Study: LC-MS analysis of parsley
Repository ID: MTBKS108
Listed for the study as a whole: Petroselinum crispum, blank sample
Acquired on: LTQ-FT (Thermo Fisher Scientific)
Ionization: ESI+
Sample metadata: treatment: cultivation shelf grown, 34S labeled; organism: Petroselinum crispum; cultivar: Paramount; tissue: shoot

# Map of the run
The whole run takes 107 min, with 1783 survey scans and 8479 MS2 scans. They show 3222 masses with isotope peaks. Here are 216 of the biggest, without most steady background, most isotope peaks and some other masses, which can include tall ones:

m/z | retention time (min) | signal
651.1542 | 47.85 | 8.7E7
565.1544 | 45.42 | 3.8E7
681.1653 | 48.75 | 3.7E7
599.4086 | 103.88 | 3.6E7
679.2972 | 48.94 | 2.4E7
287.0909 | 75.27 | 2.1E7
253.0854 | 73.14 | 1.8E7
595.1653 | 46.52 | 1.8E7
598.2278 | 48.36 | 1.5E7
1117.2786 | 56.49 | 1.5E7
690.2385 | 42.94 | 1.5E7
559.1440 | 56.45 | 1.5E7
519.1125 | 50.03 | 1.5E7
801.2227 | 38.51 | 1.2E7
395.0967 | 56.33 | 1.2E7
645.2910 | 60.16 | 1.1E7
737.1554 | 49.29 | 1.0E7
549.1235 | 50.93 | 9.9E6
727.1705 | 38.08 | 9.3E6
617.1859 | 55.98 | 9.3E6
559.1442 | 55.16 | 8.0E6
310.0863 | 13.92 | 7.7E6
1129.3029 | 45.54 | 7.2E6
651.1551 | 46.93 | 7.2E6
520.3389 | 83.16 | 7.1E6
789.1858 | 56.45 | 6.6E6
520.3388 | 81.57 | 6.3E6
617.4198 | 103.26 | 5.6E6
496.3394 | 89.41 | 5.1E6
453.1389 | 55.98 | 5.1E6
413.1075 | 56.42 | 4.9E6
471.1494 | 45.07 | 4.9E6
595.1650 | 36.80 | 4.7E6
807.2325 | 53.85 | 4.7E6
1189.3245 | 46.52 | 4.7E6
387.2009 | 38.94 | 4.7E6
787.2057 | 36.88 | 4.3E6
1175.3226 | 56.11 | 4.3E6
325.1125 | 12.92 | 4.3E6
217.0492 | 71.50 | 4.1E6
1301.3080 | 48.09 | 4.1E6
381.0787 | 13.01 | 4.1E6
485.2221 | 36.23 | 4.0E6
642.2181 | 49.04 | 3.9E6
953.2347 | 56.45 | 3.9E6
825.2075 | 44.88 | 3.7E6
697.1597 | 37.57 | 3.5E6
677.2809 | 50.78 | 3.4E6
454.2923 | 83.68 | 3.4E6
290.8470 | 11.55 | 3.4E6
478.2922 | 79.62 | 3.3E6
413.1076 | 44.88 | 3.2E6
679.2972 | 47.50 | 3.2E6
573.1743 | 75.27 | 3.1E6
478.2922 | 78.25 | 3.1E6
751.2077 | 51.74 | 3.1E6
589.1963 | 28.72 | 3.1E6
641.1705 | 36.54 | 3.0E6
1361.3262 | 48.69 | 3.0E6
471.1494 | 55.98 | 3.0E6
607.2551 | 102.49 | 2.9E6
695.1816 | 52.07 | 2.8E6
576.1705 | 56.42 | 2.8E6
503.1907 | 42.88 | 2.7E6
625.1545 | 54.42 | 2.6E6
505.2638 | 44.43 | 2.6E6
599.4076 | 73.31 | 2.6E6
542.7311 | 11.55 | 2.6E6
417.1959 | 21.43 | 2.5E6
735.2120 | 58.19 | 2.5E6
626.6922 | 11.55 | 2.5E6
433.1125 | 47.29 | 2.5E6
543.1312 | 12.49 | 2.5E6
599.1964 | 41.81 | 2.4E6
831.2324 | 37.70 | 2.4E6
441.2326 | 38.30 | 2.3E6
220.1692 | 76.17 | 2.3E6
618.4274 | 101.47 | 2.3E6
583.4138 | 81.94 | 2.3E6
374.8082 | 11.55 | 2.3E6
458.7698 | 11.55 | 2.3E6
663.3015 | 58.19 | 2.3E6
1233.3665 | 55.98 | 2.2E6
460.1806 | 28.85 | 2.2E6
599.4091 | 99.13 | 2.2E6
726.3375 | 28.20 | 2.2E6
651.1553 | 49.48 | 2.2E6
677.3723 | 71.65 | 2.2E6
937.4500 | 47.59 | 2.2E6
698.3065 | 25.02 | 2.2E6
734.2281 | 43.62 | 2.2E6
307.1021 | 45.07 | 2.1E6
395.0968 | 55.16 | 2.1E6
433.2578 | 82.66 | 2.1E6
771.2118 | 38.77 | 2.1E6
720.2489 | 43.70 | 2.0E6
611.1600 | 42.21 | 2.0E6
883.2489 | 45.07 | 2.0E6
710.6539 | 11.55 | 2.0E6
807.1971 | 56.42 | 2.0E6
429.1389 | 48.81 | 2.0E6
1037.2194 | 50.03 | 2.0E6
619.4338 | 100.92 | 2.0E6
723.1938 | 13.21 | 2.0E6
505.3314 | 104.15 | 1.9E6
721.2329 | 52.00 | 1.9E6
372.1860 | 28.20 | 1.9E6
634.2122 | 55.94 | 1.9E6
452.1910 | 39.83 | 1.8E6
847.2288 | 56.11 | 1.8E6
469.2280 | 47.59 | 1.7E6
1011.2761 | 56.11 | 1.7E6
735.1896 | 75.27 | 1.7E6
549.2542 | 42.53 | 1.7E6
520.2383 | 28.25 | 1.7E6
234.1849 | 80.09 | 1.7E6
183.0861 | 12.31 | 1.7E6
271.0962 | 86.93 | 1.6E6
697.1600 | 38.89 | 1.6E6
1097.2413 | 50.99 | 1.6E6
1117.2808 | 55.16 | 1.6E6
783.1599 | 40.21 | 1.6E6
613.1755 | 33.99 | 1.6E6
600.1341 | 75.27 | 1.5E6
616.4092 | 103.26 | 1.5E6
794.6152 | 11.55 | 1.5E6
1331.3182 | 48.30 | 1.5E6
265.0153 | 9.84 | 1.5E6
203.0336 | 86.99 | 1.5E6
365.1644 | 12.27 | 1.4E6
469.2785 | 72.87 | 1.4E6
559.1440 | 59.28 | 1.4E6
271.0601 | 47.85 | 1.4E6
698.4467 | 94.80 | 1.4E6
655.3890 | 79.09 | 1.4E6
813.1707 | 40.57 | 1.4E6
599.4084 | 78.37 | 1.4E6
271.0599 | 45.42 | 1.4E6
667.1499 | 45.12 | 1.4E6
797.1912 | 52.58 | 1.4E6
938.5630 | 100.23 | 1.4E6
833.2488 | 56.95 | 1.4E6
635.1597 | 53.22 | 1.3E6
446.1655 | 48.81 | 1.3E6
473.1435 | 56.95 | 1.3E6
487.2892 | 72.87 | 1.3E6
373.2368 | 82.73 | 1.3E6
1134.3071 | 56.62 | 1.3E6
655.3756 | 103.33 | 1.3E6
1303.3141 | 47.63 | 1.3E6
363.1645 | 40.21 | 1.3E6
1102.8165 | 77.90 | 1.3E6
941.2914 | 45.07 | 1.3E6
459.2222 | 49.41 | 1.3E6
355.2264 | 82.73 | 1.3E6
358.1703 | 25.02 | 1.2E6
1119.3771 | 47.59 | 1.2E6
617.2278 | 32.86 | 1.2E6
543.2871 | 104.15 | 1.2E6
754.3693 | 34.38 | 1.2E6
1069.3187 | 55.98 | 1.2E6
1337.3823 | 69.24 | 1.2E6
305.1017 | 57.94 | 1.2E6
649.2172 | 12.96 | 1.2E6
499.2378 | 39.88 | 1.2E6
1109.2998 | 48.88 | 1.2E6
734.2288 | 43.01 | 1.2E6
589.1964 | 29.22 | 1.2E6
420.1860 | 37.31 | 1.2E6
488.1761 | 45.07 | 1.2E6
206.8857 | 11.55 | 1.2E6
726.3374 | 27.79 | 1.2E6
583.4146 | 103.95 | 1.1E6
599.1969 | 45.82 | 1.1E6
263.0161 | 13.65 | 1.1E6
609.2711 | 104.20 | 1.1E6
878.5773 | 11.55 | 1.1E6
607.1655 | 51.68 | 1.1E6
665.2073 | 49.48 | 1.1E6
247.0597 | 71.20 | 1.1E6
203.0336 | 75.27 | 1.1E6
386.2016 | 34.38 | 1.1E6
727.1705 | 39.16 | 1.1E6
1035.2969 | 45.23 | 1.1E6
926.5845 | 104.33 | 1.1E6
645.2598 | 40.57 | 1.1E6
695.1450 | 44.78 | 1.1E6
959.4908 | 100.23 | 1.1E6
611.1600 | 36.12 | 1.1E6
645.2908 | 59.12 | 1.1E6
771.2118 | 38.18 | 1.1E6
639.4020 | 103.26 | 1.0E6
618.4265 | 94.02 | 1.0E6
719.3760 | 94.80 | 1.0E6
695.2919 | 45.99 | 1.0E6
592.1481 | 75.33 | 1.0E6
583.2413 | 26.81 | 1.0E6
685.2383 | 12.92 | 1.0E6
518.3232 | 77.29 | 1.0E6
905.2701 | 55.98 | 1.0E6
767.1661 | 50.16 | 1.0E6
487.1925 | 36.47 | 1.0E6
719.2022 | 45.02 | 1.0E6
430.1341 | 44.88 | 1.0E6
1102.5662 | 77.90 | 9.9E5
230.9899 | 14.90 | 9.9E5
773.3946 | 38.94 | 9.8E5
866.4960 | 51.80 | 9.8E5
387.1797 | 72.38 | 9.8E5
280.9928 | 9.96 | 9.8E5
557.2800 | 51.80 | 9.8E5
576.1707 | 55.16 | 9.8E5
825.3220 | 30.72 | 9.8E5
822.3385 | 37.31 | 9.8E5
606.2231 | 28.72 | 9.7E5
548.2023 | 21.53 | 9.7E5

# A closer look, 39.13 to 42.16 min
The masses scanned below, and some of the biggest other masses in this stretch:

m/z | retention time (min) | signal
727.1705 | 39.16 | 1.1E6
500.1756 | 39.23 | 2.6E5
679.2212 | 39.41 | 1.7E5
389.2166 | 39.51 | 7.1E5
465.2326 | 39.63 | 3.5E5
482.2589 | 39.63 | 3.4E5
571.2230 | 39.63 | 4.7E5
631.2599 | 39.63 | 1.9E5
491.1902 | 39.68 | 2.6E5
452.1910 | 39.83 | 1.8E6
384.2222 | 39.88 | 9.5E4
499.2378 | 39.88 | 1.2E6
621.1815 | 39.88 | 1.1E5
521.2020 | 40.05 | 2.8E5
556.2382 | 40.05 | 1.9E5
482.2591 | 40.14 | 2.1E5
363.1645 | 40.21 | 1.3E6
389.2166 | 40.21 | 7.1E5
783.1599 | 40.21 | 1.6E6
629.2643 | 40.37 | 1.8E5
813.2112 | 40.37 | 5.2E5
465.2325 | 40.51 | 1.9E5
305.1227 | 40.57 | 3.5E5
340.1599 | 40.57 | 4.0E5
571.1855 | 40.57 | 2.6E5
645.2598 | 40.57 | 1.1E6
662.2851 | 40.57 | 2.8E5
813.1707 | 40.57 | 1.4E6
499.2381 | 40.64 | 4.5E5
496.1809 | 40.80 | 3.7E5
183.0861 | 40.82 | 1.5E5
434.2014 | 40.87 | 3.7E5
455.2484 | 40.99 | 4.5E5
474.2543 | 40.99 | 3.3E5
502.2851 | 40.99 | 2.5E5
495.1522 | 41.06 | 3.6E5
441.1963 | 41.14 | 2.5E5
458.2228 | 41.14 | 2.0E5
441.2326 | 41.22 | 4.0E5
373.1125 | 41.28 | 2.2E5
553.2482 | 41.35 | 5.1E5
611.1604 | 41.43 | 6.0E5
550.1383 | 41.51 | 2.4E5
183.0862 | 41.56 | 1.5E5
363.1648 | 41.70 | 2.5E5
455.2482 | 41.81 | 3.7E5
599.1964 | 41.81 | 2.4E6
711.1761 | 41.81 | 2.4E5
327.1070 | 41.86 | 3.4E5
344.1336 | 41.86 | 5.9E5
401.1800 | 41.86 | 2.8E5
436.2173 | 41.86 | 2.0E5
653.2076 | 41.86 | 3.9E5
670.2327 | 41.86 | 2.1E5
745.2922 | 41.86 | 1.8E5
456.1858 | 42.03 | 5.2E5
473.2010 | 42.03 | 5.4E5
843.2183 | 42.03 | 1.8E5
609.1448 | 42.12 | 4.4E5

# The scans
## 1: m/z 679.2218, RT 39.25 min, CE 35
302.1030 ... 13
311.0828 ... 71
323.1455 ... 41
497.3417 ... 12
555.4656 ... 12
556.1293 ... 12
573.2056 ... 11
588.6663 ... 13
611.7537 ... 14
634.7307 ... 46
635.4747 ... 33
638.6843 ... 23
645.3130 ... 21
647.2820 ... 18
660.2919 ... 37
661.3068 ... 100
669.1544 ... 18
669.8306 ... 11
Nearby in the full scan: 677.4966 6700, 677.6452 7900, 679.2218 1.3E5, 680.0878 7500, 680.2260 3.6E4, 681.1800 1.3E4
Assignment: Best ion formula, uncertain: C30H40NaO16+. This scan alone may not settle the call. Much of the strong signal is not assigned to this ion.

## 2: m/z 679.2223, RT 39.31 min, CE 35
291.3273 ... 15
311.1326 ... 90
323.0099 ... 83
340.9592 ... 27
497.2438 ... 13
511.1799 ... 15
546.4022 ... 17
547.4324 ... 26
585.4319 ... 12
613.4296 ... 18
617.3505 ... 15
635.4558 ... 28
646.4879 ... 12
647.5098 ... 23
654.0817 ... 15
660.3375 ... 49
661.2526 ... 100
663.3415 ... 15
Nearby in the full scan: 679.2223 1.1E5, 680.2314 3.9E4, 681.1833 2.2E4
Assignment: Best ion formula, uncertain: C30H40NaO16+. This scan alone may not settle the call. Much of the strong signal is not assigned to this ion.

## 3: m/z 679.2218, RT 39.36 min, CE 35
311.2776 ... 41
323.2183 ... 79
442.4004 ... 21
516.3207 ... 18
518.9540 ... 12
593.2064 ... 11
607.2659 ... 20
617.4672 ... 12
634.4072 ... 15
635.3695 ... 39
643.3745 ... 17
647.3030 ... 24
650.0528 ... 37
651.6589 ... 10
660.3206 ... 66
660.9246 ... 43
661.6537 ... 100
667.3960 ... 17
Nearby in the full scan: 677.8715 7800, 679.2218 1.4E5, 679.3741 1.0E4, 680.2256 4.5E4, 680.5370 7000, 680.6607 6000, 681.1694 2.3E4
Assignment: Best ion formula, uncertain: C30H40NaO16+. This scan alone may not settle the call. Much of the strong signal is not assigned to this ion.

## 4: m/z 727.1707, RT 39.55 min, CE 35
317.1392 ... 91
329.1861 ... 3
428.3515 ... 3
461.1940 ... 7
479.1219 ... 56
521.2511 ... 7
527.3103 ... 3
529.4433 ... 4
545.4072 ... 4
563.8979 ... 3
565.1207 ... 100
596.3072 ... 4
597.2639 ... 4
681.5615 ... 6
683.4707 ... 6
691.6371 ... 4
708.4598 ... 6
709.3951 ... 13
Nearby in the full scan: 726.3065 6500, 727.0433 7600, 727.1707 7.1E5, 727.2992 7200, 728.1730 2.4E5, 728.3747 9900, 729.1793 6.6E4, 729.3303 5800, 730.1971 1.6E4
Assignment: Best ion formula, uncertain: C31H35O20+. Estimated probability 0.57.
Peak assignments:
  565.1207 C25H25O15+ (C6H10O5 lost)
  317.1392 C18H21O5+

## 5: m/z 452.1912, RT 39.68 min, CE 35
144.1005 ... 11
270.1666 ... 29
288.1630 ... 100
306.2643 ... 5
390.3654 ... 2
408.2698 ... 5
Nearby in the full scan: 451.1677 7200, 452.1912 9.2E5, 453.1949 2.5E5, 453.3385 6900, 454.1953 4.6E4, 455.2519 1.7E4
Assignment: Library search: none. No formula scored well.

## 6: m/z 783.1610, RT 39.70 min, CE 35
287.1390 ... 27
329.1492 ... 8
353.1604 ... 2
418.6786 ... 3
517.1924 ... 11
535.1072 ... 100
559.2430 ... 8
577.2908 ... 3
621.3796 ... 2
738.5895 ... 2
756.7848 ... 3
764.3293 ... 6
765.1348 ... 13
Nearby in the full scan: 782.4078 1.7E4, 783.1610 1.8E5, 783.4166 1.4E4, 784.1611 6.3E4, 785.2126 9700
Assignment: Best ion formula, uncertain: C33H35O22+. Estimated probability 0.57.
Peak assignments:
  535.1072 C24H23O14+

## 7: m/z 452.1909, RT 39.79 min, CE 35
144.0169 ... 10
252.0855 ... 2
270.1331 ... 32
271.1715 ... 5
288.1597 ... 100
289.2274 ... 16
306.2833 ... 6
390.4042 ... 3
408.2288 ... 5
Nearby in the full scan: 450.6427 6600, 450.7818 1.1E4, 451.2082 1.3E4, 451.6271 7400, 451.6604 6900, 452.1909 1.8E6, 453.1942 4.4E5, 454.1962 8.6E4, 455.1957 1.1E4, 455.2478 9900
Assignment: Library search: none. No formula scored well.

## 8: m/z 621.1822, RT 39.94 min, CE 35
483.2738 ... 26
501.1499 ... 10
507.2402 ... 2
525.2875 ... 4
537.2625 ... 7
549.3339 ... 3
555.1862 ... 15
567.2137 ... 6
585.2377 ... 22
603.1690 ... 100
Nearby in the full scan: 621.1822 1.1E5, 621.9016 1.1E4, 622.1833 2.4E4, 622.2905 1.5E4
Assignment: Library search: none. Formula candidates: C27H33ClF3N2O9+, score 1.00. The first would be C27H32ClF3N2O9 as [M+H]+. Under C27H33ClF3N2O9+: assigned ions: 603.1690 C27H31ClF3N2O8+, 567.2137 C27H33F2N2O9+.

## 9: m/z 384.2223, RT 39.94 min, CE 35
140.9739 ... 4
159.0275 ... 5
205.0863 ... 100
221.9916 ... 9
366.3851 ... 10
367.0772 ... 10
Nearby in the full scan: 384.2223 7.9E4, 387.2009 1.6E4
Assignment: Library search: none. Formula candidates: C16H34NO9+, score 0.28.

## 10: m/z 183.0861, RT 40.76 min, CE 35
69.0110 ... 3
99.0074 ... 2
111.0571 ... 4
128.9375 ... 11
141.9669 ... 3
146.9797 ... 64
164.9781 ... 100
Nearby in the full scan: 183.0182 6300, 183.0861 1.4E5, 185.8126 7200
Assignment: Likely inorganic or metal-containing ion. Estimated probability 0.80.

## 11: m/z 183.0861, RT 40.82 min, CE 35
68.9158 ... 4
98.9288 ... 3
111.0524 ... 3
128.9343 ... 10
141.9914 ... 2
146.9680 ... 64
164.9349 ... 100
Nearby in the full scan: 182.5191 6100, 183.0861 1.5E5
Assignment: Best ion formula, uncertain: C6H15O6+. Much of the strong signal is not assigned to this ion.

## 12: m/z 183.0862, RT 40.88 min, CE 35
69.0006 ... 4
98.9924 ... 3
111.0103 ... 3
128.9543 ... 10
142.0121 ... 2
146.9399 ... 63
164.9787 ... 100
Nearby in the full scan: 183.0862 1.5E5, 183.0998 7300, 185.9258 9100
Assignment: Best ion formula, uncertain: C6H15O6+. Much of the strong signal is not assigned to this ion.

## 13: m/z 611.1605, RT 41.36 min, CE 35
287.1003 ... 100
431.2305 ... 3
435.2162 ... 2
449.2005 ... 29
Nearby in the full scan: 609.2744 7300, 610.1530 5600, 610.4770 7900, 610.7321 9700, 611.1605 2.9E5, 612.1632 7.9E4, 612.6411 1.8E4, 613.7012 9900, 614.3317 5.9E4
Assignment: Best ion formula, uncertain: C27H31O16+. This scan alone may not settle the call. Much of the strong signal is not assigned to this ion.

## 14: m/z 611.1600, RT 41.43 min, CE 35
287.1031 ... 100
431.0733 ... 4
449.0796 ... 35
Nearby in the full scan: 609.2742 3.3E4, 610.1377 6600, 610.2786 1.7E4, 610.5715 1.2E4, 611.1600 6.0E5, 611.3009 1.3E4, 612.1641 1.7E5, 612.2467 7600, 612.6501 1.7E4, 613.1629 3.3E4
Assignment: Best ion formula, uncertain: C27H31O16+. This scan alone may not settle the call. Much of the strong signal is not assigned to this ion.

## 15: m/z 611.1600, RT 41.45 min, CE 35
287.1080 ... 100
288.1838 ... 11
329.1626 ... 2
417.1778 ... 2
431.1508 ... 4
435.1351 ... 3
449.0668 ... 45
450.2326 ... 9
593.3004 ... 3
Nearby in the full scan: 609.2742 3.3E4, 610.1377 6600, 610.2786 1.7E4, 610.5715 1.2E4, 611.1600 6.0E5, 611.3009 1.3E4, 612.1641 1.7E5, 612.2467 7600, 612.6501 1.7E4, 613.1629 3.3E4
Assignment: Best ion formula, uncertain: C27H31O16+. This scan alone may not settle the call. Estimated probability 0.88.
Peak assignments:
  287.1080 C20H15O2+

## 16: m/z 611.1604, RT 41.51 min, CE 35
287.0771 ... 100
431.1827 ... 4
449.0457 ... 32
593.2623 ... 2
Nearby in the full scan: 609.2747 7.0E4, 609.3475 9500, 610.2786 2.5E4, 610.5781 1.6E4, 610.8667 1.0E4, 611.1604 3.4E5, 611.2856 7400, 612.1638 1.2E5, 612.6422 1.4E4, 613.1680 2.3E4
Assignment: Best ion formula, uncertain: C27H31O16+. This scan alone may not settle the call. Estimated probability 0.88.
Peak assignments:
  287.0771 C12H15O8+

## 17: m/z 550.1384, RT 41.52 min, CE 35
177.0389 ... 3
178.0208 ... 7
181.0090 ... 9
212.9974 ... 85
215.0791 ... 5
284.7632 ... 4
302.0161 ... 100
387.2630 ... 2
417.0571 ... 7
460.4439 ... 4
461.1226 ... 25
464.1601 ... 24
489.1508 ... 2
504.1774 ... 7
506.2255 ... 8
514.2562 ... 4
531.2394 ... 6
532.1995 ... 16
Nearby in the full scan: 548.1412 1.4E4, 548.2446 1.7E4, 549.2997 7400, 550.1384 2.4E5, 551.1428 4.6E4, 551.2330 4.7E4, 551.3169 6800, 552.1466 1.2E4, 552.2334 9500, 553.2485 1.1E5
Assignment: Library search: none. No formula scored well.

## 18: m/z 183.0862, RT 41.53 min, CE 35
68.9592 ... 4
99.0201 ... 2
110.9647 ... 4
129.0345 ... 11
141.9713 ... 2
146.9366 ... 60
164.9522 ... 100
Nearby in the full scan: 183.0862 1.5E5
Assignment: Best ion formula, uncertain: C6H15O6+. Much of the strong signal is not assigned to this ion.

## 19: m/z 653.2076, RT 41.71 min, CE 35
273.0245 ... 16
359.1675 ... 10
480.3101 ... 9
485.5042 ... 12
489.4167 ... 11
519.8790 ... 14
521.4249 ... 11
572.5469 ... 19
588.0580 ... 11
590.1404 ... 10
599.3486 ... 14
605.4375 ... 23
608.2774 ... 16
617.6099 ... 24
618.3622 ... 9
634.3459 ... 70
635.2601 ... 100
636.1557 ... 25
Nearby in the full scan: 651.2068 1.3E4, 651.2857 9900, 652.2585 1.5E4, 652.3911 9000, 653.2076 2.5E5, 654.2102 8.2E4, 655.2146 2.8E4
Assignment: Best ion formula, uncertain: C30H37O16+. Much of the strong signal is not assigned to this ion.

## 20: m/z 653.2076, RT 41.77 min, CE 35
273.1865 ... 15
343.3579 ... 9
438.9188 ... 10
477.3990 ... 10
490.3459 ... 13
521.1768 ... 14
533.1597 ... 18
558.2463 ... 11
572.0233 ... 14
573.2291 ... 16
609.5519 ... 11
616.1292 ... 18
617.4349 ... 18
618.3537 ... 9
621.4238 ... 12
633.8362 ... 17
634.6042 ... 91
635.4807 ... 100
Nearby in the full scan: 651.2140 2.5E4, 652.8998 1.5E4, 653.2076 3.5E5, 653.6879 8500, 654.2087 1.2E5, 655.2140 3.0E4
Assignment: Best ion formula, uncertain: C30H37O16+. Much of the strong signal is not assigned to this ion.

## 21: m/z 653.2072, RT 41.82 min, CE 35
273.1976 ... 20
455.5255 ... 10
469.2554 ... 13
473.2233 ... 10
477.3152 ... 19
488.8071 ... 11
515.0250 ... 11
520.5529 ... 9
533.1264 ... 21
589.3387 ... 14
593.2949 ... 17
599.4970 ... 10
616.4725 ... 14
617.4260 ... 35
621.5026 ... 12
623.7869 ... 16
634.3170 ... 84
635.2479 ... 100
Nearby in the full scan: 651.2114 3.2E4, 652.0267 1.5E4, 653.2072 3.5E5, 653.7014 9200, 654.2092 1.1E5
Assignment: Best ion formula, uncertain: C30H37O16+. This scan alone may not settle the call. Much of the strong signal is not assigned to this ion.

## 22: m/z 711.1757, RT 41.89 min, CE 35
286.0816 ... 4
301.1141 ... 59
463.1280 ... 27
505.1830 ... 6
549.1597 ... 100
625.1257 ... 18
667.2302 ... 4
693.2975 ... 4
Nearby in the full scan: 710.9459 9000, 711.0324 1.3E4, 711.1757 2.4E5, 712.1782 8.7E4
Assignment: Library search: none. Formula candidates: C25H36N4O18P+, score 0.14; C24H40O22P+, score 0.13.

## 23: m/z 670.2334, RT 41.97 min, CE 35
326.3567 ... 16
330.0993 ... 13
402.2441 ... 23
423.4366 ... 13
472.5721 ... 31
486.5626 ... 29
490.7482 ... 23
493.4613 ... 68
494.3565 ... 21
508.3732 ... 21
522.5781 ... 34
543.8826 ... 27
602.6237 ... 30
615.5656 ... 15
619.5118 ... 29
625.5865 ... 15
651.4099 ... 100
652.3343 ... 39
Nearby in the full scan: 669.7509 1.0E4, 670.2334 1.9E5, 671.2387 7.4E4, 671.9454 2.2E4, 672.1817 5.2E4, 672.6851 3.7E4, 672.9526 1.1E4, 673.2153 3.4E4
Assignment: Best ion formula, uncertain: C30H40NO16+. Much of the strong signal is not assigned to this ion.

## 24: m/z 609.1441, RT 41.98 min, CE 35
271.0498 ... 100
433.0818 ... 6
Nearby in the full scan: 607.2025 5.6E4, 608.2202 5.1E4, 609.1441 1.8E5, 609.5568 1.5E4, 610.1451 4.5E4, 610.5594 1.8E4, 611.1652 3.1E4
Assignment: Best ion formula, uncertain: C27H29O16+. This scan alone may not settle the call. Much of the strong signal is not assigned to this ion.

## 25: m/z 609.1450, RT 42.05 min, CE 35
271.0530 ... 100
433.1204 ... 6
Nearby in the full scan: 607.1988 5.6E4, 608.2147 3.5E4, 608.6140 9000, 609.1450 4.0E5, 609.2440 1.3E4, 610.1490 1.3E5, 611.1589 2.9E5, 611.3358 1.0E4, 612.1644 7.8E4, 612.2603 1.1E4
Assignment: Best ion formula, uncertain: C27H29O16+. This scan alone may not settle the call.

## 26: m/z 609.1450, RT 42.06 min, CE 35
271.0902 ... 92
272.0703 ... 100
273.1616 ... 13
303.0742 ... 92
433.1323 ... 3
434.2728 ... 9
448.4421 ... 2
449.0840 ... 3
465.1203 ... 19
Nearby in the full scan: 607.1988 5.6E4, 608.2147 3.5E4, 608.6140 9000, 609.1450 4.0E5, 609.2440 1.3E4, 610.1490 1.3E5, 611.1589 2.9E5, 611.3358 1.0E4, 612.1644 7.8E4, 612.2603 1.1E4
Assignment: Best ion formula, uncertain: C27H29O16+. This scan alone may not settle the call. Much of the strong signal is not assigned to this ion.

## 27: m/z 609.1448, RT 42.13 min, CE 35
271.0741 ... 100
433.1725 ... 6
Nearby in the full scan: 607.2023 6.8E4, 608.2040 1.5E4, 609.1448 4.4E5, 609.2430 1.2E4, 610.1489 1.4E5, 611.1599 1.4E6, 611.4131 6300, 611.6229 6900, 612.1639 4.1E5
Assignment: The ion is C27H29O16+. This scan alone may not settle the call.

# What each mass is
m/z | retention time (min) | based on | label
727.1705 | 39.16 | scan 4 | tentatively C31H35O20+
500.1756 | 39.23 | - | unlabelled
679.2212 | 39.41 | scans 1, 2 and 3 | tentatively C30H40NaO16+ (the spectrum may be mixed)
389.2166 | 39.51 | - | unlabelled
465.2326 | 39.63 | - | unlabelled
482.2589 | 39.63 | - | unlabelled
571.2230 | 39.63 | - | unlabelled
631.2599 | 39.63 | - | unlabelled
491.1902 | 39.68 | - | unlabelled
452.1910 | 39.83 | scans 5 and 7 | unlabelled
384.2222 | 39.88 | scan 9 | unlabelled
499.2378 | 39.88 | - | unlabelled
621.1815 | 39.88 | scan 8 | unlabelled
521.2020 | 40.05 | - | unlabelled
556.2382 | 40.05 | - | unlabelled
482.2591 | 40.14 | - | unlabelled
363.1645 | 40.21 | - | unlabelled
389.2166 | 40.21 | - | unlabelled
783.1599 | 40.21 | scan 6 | tentatively C33H35O22+
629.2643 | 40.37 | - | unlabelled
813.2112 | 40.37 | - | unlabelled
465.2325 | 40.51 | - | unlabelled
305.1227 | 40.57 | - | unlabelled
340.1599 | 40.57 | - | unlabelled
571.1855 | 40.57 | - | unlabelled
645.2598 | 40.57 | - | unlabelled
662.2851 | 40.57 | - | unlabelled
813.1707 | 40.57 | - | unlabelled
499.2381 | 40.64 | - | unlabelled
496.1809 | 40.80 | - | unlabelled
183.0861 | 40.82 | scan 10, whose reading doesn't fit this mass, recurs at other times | unlabelled (perhaps background, or a peak's tail)
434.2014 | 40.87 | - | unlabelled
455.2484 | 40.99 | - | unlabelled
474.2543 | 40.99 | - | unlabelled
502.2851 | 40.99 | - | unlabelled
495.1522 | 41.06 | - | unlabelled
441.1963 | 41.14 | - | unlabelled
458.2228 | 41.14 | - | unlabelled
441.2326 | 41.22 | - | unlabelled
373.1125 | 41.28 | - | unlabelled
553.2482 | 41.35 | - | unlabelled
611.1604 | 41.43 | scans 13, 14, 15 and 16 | tentatively C27H31O16+ (the spectrum may be mixed)
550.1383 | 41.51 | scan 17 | unlabelled
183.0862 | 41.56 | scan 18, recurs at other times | tentatively C6H15O6+ (the spectrum may be mixed) (perhaps background, or a peak's tail)
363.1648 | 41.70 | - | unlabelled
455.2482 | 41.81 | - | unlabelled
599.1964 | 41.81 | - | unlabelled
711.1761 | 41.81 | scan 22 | unlabelled
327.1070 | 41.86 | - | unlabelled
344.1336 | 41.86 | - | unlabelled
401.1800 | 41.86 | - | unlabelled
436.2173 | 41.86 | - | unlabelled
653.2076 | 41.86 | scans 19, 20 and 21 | tentatively C30H37O16+ (the spectrum may be mixed)
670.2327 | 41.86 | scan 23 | tentatively C30H40NO16+ (the spectrum may be mixed)
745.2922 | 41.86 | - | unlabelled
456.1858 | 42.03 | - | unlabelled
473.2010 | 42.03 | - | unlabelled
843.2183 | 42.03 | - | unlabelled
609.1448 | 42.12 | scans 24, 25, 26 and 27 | tentatively C27H29O16+ (the spectrum may be mixed)